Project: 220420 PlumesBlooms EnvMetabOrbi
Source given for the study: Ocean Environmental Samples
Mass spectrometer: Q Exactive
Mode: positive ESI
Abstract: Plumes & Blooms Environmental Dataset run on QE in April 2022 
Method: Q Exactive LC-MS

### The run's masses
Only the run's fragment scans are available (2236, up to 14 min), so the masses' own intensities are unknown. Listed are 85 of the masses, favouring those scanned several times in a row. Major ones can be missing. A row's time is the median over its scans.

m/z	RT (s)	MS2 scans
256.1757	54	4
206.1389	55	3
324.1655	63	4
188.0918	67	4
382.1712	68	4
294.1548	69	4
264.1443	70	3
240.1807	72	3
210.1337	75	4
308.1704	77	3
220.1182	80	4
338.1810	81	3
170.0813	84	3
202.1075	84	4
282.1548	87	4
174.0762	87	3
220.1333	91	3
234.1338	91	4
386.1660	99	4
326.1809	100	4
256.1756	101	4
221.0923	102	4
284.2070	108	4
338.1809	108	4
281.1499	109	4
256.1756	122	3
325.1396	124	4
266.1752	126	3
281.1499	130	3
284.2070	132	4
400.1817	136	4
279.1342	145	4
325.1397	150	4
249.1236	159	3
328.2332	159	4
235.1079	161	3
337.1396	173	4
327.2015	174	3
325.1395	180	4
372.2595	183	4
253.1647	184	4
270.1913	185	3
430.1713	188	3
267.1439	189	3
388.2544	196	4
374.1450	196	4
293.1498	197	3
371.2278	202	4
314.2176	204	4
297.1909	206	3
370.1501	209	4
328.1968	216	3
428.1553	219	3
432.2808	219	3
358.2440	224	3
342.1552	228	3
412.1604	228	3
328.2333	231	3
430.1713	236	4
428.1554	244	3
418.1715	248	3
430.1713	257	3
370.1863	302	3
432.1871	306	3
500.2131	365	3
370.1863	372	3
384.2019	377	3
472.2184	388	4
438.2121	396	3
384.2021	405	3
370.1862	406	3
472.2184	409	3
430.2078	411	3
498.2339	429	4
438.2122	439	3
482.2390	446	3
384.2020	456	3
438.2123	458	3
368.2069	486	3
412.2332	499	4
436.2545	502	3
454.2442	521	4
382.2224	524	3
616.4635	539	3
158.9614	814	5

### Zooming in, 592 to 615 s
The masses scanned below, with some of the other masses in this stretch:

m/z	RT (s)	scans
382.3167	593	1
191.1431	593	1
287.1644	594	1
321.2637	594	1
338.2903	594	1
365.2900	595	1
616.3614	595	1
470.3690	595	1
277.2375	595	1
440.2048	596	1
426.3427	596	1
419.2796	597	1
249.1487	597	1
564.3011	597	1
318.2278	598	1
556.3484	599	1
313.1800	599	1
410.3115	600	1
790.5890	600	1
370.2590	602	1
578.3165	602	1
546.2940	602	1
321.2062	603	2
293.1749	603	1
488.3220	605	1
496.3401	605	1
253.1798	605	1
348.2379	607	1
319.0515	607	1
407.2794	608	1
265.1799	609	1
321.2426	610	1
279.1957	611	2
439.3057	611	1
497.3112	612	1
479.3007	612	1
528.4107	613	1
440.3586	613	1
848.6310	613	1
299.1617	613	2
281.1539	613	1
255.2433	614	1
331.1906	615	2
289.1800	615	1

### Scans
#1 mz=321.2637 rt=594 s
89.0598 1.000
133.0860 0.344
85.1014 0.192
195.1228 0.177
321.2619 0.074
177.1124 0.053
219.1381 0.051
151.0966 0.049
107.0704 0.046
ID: Ion formula C17H37O5+; adduct and structure open. Estimated probability 1.00. Likely class: Organooxygen compounds.
Peak assignments: 85.1014 = C6H13+; 107.0704 = C4H11O3+; 151.0966 = C6H15O4+; 195.1228 = C8H19O5+; 321.2619 = C17H37O5+ (precursor)

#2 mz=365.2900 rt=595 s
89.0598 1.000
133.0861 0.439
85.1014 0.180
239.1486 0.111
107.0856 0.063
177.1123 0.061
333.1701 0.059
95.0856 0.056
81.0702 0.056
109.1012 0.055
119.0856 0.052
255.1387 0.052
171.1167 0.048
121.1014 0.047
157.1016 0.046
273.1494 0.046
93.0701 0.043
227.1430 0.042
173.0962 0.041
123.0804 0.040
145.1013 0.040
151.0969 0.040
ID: C19H41O6+; most likely C19H40O6 as [M+H]+. No structure assigned. Estimated probability 0.94.
Peak assignments: 81.0702 = C6H9+; 85.1014 = C6H13+; 89.0598 = C4H9O2+; 93.0701 = C7H9+; 95.0856 = C7H11+; 107.0856 = C8H11+; 109.1012 = C8H13+; 119.0856 = C9H11+; 121.1014 = C9H13+; 123.0804 = C8H11O+; 133.0861 = C6H13O3+; 145.1013 = C11H13+; 151.0969 = C6H15O4+; 157.1016 = C12H13+; 171.1167 = C13H15+; 177.1123 = C8H17O4+; 239.1486 = C10H23O6+
Candidates for C19H40O6 [M+H]+, with the chance of each: 3,6,9,12,15-Pentaoxatetracosan-1-ol, CCCCCCCCCOCCOCCOCCOCCOCCO: 44%; CCCCCC(C)CCOCCOCCOCCOCCOCCO: 6%; CCCCCCC(C)COCCOCCOCCOCCOCCO: 4%; CC(C)CCCCCCOCCOCCOCCOCCOCCO: 4%; CCC(C)CCCCCOCCOCCOCCOCCOCCO: 3%; not listed: 39%

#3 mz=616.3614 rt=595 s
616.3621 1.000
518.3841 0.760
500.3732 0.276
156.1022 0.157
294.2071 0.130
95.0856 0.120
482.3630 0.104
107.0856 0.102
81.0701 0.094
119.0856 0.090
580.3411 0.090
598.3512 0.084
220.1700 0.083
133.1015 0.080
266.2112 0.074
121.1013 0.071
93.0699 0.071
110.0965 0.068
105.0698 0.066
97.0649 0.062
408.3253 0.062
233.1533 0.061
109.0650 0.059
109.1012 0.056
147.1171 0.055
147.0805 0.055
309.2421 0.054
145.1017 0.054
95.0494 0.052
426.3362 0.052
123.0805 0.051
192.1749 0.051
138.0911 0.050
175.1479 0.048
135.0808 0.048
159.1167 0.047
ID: Mass differences fit H2O to 598.3512, 2 H2O to 580.3411, H3PO4 to 518.3841. Low-mass fragments fit 159.1167 C12H15+, 156.1022 C8H14NO2+, 147.1171 C11H15+, 145.1017 C11H13+, 138.0911 C8H12NO+, 135.0808 C9H11O+, 133.1015 C10H13+, 123.0805 C8H11O+, 121.1013 C9H13+, 119.0856 C9H11+, 110.0965 C7H12N+, 109.1012 C8H13+, 109.0650 C7H9O+, 107.0856 C8H11+, 105.0698 C8H9+, 97.0649 C6H9O+, 95.0856 C7H11+, 95.0494 C6H7O+, 93.0699 C7H9+, 81.0701 C6H9+.

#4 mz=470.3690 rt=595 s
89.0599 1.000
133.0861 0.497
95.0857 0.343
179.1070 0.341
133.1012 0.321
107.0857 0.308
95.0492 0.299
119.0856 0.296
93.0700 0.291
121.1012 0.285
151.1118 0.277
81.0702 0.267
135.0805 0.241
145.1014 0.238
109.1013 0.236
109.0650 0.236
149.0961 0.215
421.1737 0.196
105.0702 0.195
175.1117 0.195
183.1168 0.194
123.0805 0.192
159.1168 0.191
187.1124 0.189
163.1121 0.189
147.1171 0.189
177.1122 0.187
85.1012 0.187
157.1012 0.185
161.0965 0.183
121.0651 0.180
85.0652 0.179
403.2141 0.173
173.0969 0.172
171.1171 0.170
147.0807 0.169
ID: Tentatively CCCCCCCCCOCCOCCOCCOCCOCCOCCOCCO or a related isomer (C23H48O8, [M+NH4]+). Estimated probability 0.50.
Peak assignments: 81.0702 = C6H9+; 85.0652 = C5H9O+; 85.1012 = C6H13+; 89.0599 = C4H9O2+; 93.0700 = C7H9+; 95.0492 = C6H7O+; 95.0857 = C7H11+; 105.0702 = C8H9+; 107.0857 = C8H11+; 109.0650 = C7H9O+; 109.1013 = C8H13+; 119.0856 = C9H11+; 121.0651 = C8H9O+; 121.1012 = C9H13+; 123.0805 = C8H11O+; 133.0861 = C6H13O3+; 133.1012 = C10H13+; 135.0805 = C9H11O+; 145.1014 = C11H13+; 147.0807 = C10H11O+; 147.1171 = C11H15+; 149.0961 = C10H13O+; 151.1118 = C10H15O+; 157.1012 = C12H13+; 159.1168 = C12H15+; 161.0965 = C11H13O+; 163.1121 = C11H15O+; 171.1171 = C13H15+; 173.0969 = C12H13O+; 175.1117 = C12H15O+; 177.1122 = C8H17O4+; 179.1070 = C11H15O2+; 183.1168 = C14H15+; 187.1124 = C13H15O+
Candidates for C23H48O8 [M+NH4]+, with the chance of each: CCCCCCCCCOCCOCCOCCOCCOCCOCCOCCO: 22%; not listed: 78%

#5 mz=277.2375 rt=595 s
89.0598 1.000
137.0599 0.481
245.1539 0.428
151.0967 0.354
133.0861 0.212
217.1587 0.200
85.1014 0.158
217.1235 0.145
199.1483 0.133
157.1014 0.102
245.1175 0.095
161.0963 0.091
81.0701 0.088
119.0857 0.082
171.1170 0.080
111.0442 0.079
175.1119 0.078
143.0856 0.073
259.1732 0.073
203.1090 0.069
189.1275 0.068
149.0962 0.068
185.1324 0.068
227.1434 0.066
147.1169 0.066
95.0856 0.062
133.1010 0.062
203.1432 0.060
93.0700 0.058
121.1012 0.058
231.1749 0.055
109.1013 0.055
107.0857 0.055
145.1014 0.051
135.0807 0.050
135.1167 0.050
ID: Tentatively 2-[2-(2-nonoxyethoxy)ethoxy]ethanol, CCCCCCCCCOCCOCCOCCO or a related isomer (C15H32O4, [M+H]+). Estimated probability 0.51.
Peak assignments: 81.0701 = C6H9+; 85.1014 = C6H13+; 93.0700 = C7H9+; 95.0856 = C7H11+; 107.0857 = C8H11+; 109.1013 = C8H13+; 119.0857 = C9H11+; 121.1012 = C9H13+; 133.1010 = C10H13+; 135.1167 = C10H15+; 147.1169 = C11H15+; 151.0967 = C6H15O4+
Candidates for C15H32O4 [M+H]+, with the chance of each: 2-[2-(2-nonoxyethoxy)ethoxy]ethanol, CCCCCCCCCOCCOCCOCCO: 25%; not listed: 75%

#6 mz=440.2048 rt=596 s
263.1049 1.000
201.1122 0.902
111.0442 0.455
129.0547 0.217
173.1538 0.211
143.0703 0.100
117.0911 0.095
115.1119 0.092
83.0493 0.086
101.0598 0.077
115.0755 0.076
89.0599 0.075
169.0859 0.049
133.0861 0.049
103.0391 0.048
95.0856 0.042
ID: Tentative composition C19H35ClNO8+. Estimated probability 0.55.
Peak assignments: 83.0493 = C5H7O+; 89.0599 = C4H9O2+; 95.0856 = C7H11+; 101.0598 = C5H9O2+; 103.0391 = C4H7O3+; 111.0442 = C6H7O2+; 115.0755 = C6H11O2+; 115.1119 = C7H15O+; 117.0911 = C6H13O2+; 129.0547 = C6H9O3+; 133.0861 = C6H13O3+; 143.0703 = C7H11O3+; 169.0859 = C9H13O3+; 173.1538 = C10H21O2+; 201.1122 = C10H17O4+; 263.1049 = C12H20ClO4+

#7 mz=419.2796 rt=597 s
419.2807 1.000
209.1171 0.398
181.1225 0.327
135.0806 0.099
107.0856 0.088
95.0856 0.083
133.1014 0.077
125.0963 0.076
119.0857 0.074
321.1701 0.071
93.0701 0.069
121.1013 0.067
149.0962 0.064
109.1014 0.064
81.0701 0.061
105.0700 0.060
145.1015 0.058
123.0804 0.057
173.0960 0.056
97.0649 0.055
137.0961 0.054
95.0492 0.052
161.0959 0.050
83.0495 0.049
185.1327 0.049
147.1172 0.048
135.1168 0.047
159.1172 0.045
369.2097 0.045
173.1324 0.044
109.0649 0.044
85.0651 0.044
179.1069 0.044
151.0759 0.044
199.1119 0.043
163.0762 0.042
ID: Ion formula C25H39O5+; adduct and structure open. Estimated probability 1.00.
Peak assignments: 81.0701 = C6H9+; 83.0495 = C5H7O+; 85.0651 = C5H9O+; 93.0701 = C7H9+; 95.0492 = C6H7O+; 95.0856 = C7H11+; 97.0649 = C6H9O+; 105.0700 = C8H9+; 107.0856 = C8H11+; 109.0649 = C7H9O+; 109.1014 = C8H13+; 119.0857 = C9H11+; 121.1013 = C9H13+; 123.0804 = C8H11O+; 125.0963 = C8H13O+; 133.1014 = C10H13+; 135.0806 = C9H11O+; 135.1168 = C10H15+; 137.0961 = C9H13O+; 145.1015 = C11H13+; 147.1172 = C11H15+; 149.0962 = C10H13O+; 151.0759 = C9H11O2+; 159.1172 = C12H15+; 161.0959 = C11H13O+; 163.0762 = C10H11O2+; 173.0960 = C12H13O+; 173.1324 = C13H17+; 179.1069 = C11H15O2+; 181.1225 = C11H17O2+; 185.1327 = C14H17+; 199.1119 = C14H15O+; 209.1171 = C12H17O3+; 321.1701 = C18H25O5+; 419.2807 = C25H39O5+ (precursor)

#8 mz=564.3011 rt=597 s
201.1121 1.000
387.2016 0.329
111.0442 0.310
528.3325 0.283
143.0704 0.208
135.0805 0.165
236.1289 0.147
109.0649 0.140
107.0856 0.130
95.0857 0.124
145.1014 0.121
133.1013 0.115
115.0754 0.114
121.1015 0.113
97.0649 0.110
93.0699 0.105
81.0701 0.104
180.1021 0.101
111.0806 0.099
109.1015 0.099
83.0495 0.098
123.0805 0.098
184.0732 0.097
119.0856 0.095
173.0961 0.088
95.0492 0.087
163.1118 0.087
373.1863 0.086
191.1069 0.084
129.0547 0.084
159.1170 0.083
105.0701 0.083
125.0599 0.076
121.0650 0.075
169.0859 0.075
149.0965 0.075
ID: C26H46NO12+; most likely C26H42O12 as [M+NH4]+. No structure assigned. Estimated probability 0.97.
Peak assignments: 81.0701 = C6H9+; 83.0495 = C5H7O+; 93.0699 = C7H9+; 95.0492 = C6H7O+; 95.0857 = C7H11+; 97.0649 = C6H9O+; 105.0701 = C8H9+; 107.0856 = C8H11+; 109.0649 = C7H9O+; 109.1015 = C8H13+; 111.0442 = C6H7O2+; 111.0806 = C7H11O+; 115.0754 = C6H11O2+; 119.0856 = C9H11+; 121.0650 = C8H9O+; 121.1015 = C9H13+; 123.0805 = C8H11O+; 125.0599 = C7H9O2+; 129.0547 = C6H9O3+; 133.1013 = C10H13+; 135.0805 = C9H11O+; 143.0704 = C7H11O3+; 145.1014 = C11H13+; 149.0965 = C10H13O+; 159.1170 = C12H15+; 163.1118 = C11H15O+; 169.0859 = C9H13O3+; 173.0961 = C12H13O+; 180.1021 = C10H14NO2+; 191.1069 = C12H15O2+; 201.1121 = C10H17O4+; 236.1289 = C13H18NO3+; 373.1863 = C18H29O8+; 387.2016 = C19H31O8+

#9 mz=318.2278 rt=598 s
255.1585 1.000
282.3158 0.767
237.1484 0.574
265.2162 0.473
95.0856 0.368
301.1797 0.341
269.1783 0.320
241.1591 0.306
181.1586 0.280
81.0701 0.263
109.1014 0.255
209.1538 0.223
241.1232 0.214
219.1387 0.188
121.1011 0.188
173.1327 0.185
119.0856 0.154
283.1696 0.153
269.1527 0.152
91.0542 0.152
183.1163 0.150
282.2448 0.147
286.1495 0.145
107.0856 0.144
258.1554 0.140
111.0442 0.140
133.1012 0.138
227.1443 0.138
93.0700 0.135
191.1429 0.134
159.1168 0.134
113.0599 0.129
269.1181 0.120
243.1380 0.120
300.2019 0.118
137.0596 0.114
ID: Tentative composition C16H32NO5+. Estimated probability 0.67.
Peak assignments: 81.0701 = C6H9+; 91.0542 = C7H7+; 93.0700 = C7H9+; 95.0856 = C7H11+; 107.0856 = C8H11+; 109.1014 = C8H13+; 111.0442 = C6H7O2+; 113.0599 = C6H9O2+; 119.0856 = C9H11+; 121.1011 = C9H13+; 133.1012 = C10H13+; 137.0596 = C8H9O2+; 159.1168 = C12H15+; 173.1327 = C13H17+; 181.1586 = C12H21O+; 191.1429 = C13H19O+; 209.1538 = C13H21O2+; 219.1387 = C14H19O2+; 237.1484 = C14H21O3+; 255.1585 = C14H23O4+

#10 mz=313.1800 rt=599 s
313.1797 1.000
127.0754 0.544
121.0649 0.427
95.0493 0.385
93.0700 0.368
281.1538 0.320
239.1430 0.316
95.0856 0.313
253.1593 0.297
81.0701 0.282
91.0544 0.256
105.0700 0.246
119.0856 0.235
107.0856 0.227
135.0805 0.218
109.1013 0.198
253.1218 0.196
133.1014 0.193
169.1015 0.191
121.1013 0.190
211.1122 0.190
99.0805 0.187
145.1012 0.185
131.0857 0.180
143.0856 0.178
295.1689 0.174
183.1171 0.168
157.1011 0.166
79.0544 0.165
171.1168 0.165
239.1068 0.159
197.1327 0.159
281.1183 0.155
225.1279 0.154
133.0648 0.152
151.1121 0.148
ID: Ion formula C20H25O3+; adduct and structure open. Estimated probability 1.00.
Peak assignments: 79.0544 = C6H7+; 81.0701 = C6H9+; 91.0544 = C7H7+; 93.0700 = C7H9+; 95.0493 = C6H7O+; 95.0856 = C7H11+; 99.0805 = C6H11O+; 105.0700 = C8H9+; 107.0856 = C8H11+; 109.1013 = C8H13+; 119.0856 = C9H11+; 121.0649 = C8H9O+; 121.1013 = C9H13+; 127.0754 = C7H11O2+; 131.0857 = C10H11+; 133.0648 = C9H9O+; 133.1014 = C10H13+; 135.0805 = C9H11O+; 143.0856 = C11H11+; 145.1012 = C11H13+; 151.1121 = C10H15O+; 157.1011 = C12H13+; 169.1015 = C13H13+; 171.1168 = C13H15+; 183.1171 = C14H15+; 197.1327 = C15H17+; 211.1122 = C15H15O+; 225.1279 = C16H17O+; 239.1068 = C16H15O2+; 239.1430 = C17H19O+; 253.1218 = C17H17O2+; 253.1593 = C18H21O+; 281.1538 = C19H21O2+; 295.1689 = C20H23O2+; 313.1797 = C20H25O3+ (precursor)

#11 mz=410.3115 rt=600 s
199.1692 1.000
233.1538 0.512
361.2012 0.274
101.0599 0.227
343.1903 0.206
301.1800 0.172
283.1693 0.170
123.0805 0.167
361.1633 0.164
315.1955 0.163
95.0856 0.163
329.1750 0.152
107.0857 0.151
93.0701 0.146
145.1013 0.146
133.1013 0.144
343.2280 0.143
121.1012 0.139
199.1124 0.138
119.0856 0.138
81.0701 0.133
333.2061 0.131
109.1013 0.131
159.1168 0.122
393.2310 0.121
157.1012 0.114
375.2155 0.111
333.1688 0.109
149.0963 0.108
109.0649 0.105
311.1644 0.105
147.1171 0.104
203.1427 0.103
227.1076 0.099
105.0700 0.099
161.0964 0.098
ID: Low-mass fragments fit 159.1168 C12H15+, 157.1012 C12H13+, 149.0963 C10H13O+, 147.1171 C11H15+, 145.1013 C11H13+, 133.1013 C10H13+, 123.0805 C8H11O+, 121.1012 C9H13+, 119.0856 C9H11+, 109.1013 C8H13+, 109.0649 C7H9O+, 107.0857 C8H11+, 105.0700 C8H9+, 101.0599 C5H9O2+, 95.0856 C7H11+, 93.0701 C7H9+, 81.0701 C6H9+. Ranked ion formulas (unconfirmed): C20H44NO7+, score 0.14.

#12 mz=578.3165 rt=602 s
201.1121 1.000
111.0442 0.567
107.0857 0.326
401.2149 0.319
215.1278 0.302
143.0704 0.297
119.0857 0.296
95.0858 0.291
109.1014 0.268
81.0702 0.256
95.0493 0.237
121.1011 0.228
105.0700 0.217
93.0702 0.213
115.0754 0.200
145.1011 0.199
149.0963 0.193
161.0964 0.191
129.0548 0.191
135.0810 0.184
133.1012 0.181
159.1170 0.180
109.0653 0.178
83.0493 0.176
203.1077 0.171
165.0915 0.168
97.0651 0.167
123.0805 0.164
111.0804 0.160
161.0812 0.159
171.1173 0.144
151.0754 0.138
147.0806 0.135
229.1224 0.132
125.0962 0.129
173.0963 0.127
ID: C27H48NO12+; most likely C27H44O12 as [M+NH4]+. No structure assigned. Estimated probability 0.94.
Peak assignments: 81.0702 = C6H9+; 83.0493 = C5H7O+; 93.0702 = C7H9+; 95.0493 = C6H7O+; 95.0858 = C7H11+; 97.0651 = C6H9O+; 105.0700 = C8H9+; 107.0857 = C8H11+; 109.0653 = C7H9O+; 109.1014 = C8H13+; 111.0442 = C6H7O2+; 111.0804 = C7H11O+; 115.0754 = C6H11O2+; 119.0857 = C9H11+; 121.1011 = C9H13+; 123.0805 = C8H11O+; 125.0962 = C8H13O+; 129.0548 = C6H9O3+; 133.1012 = C10H13+; 135.0810 = C9H11O+; 143.0704 = C7H11O3+; 145.1011 = C11H13+; 147.0806 = C10H11O+; 149.0963 = C10H13O+; 151.0754 = C9H11O2+; 159.1170 = C12H15+; 161.0812 = C7H13O4+; 161.0964 = C11H13O+; 165.0915 = C10H13O2+; 171.1173 = C13H15+; 173.0963 = C12H13O+; 201.1121 = C10H17O4+; 203.1077 = C13H15O2+; 215.1278 = C11H19O4+; 229.1224 = C15H17O2+

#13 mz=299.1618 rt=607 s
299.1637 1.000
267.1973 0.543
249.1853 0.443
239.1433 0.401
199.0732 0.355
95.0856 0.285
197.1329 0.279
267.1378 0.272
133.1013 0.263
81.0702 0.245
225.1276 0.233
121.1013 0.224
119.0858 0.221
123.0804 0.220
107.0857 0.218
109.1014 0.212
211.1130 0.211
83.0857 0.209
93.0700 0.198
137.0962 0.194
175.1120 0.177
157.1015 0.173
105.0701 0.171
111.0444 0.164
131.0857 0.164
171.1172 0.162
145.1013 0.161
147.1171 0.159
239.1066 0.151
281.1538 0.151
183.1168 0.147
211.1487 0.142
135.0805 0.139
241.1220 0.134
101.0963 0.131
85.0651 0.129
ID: Ion formula C17H24NaO3+; adduct and structure open. This ion alone may not settle the call. Estimated probability 0.97.
Peak assignments: 81.0702 = C6H9+; 83.0857 = C6H11+; 85.0651 = C5H9O+; 93.0700 = C7H9+; 95.0856 = C7H11+; 101.0963 = C6H13O+; 105.0701 = C8H9+; 107.0857 = C8H11+; 109.1014 = C8H13+; 111.0444 = C6H7O2+; 119.0858 = C9H11+; 121.1013 = C9H13+; 123.0804 = C8H11O+; 131.0857 = C10H11+; 133.1013 = C10H13+; 135.0805 = C9H11O+; 137.0962 = C9H13O+; 145.1013 = C11H13+; 147.1171 = C11H15+; 157.1015 = C12H13+; 171.1172 = C13H15+; 175.1120 = C12H15O+; 183.1168 = C14H15+; 197.1329 = C15H17+; 199.0732 = C11H12NaO2+; 211.1130 = C15H15O+; 211.1487 = C16H19+; 225.1276 = C16H17O+; 239.1433 = C17H19O+; 299.1637 = C17H24NaO3+ (precursor)

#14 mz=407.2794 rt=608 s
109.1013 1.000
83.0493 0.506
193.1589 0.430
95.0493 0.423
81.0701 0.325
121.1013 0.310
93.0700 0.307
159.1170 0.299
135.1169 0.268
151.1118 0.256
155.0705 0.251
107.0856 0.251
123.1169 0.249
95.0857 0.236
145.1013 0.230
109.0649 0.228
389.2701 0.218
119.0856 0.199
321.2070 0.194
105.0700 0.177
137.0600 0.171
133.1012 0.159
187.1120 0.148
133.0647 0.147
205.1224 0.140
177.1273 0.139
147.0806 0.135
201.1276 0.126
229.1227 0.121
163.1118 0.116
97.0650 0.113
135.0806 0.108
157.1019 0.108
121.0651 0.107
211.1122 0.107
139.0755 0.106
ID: Ion formula C24H39O5+; adduct and structure open. Estimated probability 1.00.
Peak assignments: 81.0701 = C6H9+; 83.0493 = C5H7O+; 93.0700 = C7H9+; 95.0493 = C6H7O+; 95.0857 = C7H11+; 97.0650 = C6H9O+; 105.0700 = C8H9+; 107.0856 = C8H11+; 109.0649 = C7H9O+; 109.1013 = C8H13+; 119.0856 = C9H11+; 121.0651 = C8H9O+; 121.1013 = C9H13+; 123.1169 = C9H15+; 133.0647 = C9H9O+; 133.1012 = C10H13+; 135.0806 = C9H11O+; 135.1169 = C10H15+; 137.0600 = C8H9O2+; 139.0755 = C8H11O2+; 145.1013 = C11H13+; 147.0806 = C10H11O+; 151.1118 = C10H15O+; 155.0705 = C8H11O3+; 157.1019 = C12H13+; 159.1170 = C12H15+; 163.1118 = C11H15O+; 177.1273 = C12H17O+; 187.1120 = C13H15O+; 193.1589 = C13H21O+; 201.1276 = C14H17O+; 205.1224 = C13H17O2+; 211.1122 = C15H15O+; 321.2070 = C19H29O4+; 389.2701 = C24H37O4+

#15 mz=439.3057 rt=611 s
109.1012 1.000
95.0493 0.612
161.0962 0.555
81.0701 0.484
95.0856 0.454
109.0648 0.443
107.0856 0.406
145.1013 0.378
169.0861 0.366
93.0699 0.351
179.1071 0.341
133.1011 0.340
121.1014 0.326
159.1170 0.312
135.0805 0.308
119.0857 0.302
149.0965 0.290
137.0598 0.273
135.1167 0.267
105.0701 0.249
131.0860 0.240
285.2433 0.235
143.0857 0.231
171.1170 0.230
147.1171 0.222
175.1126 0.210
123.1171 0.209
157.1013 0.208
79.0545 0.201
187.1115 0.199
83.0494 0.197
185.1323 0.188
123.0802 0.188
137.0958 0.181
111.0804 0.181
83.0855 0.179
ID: C25H43O6+; most likely C25H42O6 as [M+H]+. No structure assigned. Estimated probability 0.88.
Peak assignments: 79.0545 = C6H7+; 81.0701 = C6H9+; 83.0494 = C5H7O+; 83.0855 = C6H11+; 93.0699 = C7H9+; 95.0493 = C6H7O+; 95.0856 = C7H11+; 105.0701 = C8H9+; 107.0856 = C8H11+; 109.0648 = C7H9O+; 109.1012 = C8H13+; 111.0804 = C7H11O+; 119.0857 = C9H11+; 121.1014 = C9H13+; 123.0802 = C8H11O+; 123.1171 = C9H15+; 131.0860 = C10H11+; 133.1011 = C10H13+; 135.0805 = C9H11O+; 135.1167 = C10H15+; 137.0598 = C8H9O2+; 137.0958 = C9H13O+; 143.0857 = C11H11+; 145.1013 = C11H13+; 147.1171 = C11H15+; 149.0965 = C10H13O+; 157.1013 = C12H13+; 159.1170 = C12H15+; 161.0962 = C11H13O+; 169.0861 = C9H13O3+; 171.1170 = C13H15+; 175.1126 = C12H15O+; 179.1071 = C11H15O2+; 185.1323 = C14H17+; 187.1115 = C13H15O+; 285.2433 = C17H33O3+

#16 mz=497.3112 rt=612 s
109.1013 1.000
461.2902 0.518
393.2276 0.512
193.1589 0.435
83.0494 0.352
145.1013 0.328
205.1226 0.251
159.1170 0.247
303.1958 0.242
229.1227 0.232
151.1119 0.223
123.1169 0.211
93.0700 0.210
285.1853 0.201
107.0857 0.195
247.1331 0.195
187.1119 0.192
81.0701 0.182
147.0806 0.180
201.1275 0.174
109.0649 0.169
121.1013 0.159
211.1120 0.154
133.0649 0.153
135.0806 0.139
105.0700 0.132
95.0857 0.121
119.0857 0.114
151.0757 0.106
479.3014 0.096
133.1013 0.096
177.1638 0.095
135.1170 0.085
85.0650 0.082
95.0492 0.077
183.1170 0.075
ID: Ion formula C27H45O8+; adduct and structure open. Estimated probability 0.98.
Peak assignments: 81.0701 = C6H9+; 83.0494 = C5H7O+; 85.0650 = C5H9O+; 93.0700 = C7H9+; 95.0492 = C6H7O+; 95.0857 = C7H11+; 105.0700 = C8H9+; 107.0857 = C8H11+; 109.0649 = C7H9O+; 109.1013 = C8H13+; 119.0857 = C9H11+; 121.1013 = C9H13+; 123.1169 = C9H15+; 133.0649 = C9H9O+; 133.1013 = C10H13+; 135.0806 = C9H11O+; 135.1170 = C10H15+; 145.1013 = C11H13+; 147.0806 = C10H11O+; 151.0757 = C9H11O2+; 151.1119 = C10H15O+; 159.1170 = C12H15+; 177.1638 = C13H21+; 183.1170 = C14H15+; 187.1119 = C13H15O+; 193.1589 = C13H21O+; 201.1275 = C14H17O+; 205.1226 = C13H17O2+; 211.1120 = C15H15O+; 229.1227 = C15H17O2+; 247.1331 = C15H19O3+; 303.1958 = C19H27O3+; 393.2276 = C22H33O6+; 461.2902 = C27H41O6+; 479.3014 = C27H43O7+

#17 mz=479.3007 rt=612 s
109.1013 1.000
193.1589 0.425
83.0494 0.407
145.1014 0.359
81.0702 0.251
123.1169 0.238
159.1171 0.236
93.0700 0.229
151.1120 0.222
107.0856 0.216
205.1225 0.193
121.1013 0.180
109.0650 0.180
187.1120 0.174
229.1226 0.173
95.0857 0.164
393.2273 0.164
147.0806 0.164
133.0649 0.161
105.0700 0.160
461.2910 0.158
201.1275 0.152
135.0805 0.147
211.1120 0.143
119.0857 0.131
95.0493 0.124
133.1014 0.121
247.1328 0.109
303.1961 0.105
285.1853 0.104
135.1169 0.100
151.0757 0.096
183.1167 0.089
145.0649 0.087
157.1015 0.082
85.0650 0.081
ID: Ion formula C27H43O7+; adduct and structure open. Estimated probability 1.00.
Peak assignments: 81.0702 = C6H9+; 83.0494 = C5H7O+; 85.0650 = C5H9O+; 93.0700 = C7H9+; 95.0493 = C6H7O+; 95.0857 = C7H11+; 105.0700 = C8H9+; 107.0856 = C8H11+; 109.0650 = C7H9O+; 109.1013 = C8H13+; 119.0857 = C9H11+; 121.1013 = C9H13+; 123.1169 = C9H15+; 133.0649 = C9H9O+; 133.1014 = C10H13+; 135.0805 = C9H11O+; 135.1169 = C10H15+; 145.0649 = C10H9O+; 145.1014 = C11H13+; 147.0806 = C10H11O+; 151.0757 = C9H11O2+; 151.1120 = C10H15O+; 157.1015 = C12H13+; 159.1171 = C12H15+; 183.1167 = C14H15+; 187.1120 = C13H15O+; 193.1589 = C13H21O+; 201.1275 = C14H17O+; 205.1225 = C13H17O2+; 211.1120 = C15H15O+; 229.1226 = C15H17O2+; 247.1328 = C15H19O3+; 285.1853 = C19H25O2+; 303.1961 = C19H27O3+; 393.2273 = C22H33O6+; 461.2910 = C27H41O6+

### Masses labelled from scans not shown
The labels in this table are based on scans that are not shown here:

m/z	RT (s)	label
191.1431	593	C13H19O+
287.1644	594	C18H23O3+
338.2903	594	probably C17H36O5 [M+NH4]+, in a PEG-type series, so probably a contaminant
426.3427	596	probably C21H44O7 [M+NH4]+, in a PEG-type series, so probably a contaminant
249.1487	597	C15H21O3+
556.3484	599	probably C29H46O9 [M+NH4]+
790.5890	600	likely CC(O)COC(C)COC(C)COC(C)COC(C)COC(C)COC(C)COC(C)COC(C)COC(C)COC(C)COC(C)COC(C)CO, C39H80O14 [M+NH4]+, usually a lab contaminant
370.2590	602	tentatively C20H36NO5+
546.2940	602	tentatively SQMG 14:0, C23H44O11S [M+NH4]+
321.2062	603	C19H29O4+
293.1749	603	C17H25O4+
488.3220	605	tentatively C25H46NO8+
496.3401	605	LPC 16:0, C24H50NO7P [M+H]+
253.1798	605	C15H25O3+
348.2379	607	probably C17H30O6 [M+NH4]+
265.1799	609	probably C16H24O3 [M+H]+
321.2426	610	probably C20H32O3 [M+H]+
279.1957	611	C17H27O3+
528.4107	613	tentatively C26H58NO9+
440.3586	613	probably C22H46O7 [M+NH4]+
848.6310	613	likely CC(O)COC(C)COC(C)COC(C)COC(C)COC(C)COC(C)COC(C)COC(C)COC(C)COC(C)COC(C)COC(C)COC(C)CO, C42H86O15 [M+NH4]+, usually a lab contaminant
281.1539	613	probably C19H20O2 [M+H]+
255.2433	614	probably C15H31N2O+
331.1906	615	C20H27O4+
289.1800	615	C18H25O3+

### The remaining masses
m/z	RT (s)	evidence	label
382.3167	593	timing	probably [M+NH4]+ of the molecule that gives 365.2900 (C19H40O6)
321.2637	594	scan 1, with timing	probably [M+H]+ of the molecule that gives 338.2903 (C17H36O5), in a PEG-type series, so probably a contaminant
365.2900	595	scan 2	probably C19H40O6 [M+H]+
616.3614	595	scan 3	unlabelled
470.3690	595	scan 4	tentatively CCCCCCCCCOCCOCCOCCOCCOCCOCCOCCO or an isomer, C23H48O8 [M+NH4]+, usually a lab contaminant
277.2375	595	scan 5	tentatively 2-[2-(2-nonoxyethoxy)ethoxy]ethanol or an isomer, C15H32O4 [M+H]+, usually a lab contaminant
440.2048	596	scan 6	tentatively C19H35ClNO8+
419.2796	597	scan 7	C25H39O5+
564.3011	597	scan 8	probably C26H42O12 [M+NH4]+
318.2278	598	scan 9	tentatively C16H32NO5+
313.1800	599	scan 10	C20H25O3+
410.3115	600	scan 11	unlabelled
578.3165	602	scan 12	probably C27H44O12 [M+NH4]+
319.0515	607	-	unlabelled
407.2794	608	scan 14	C24H39O5+
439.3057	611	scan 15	probably C25H42O6 [M+H]+
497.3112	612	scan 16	C27H45O8+
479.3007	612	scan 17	C27H43O7+
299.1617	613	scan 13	probably C17H24NaO3+

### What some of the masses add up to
- At 594 s, 2 masses probably come from one molecule, C17H36O5, in a PEG-type series, so probably a contaminant: 338.2903 [M+NH4]+ and 321.2637 [M+H]+.
- At 595 s, 2 masses probably come from one molecule, C19H40O6: 365.2900 [M+H]+ and 382.3167 [M+NH4]+.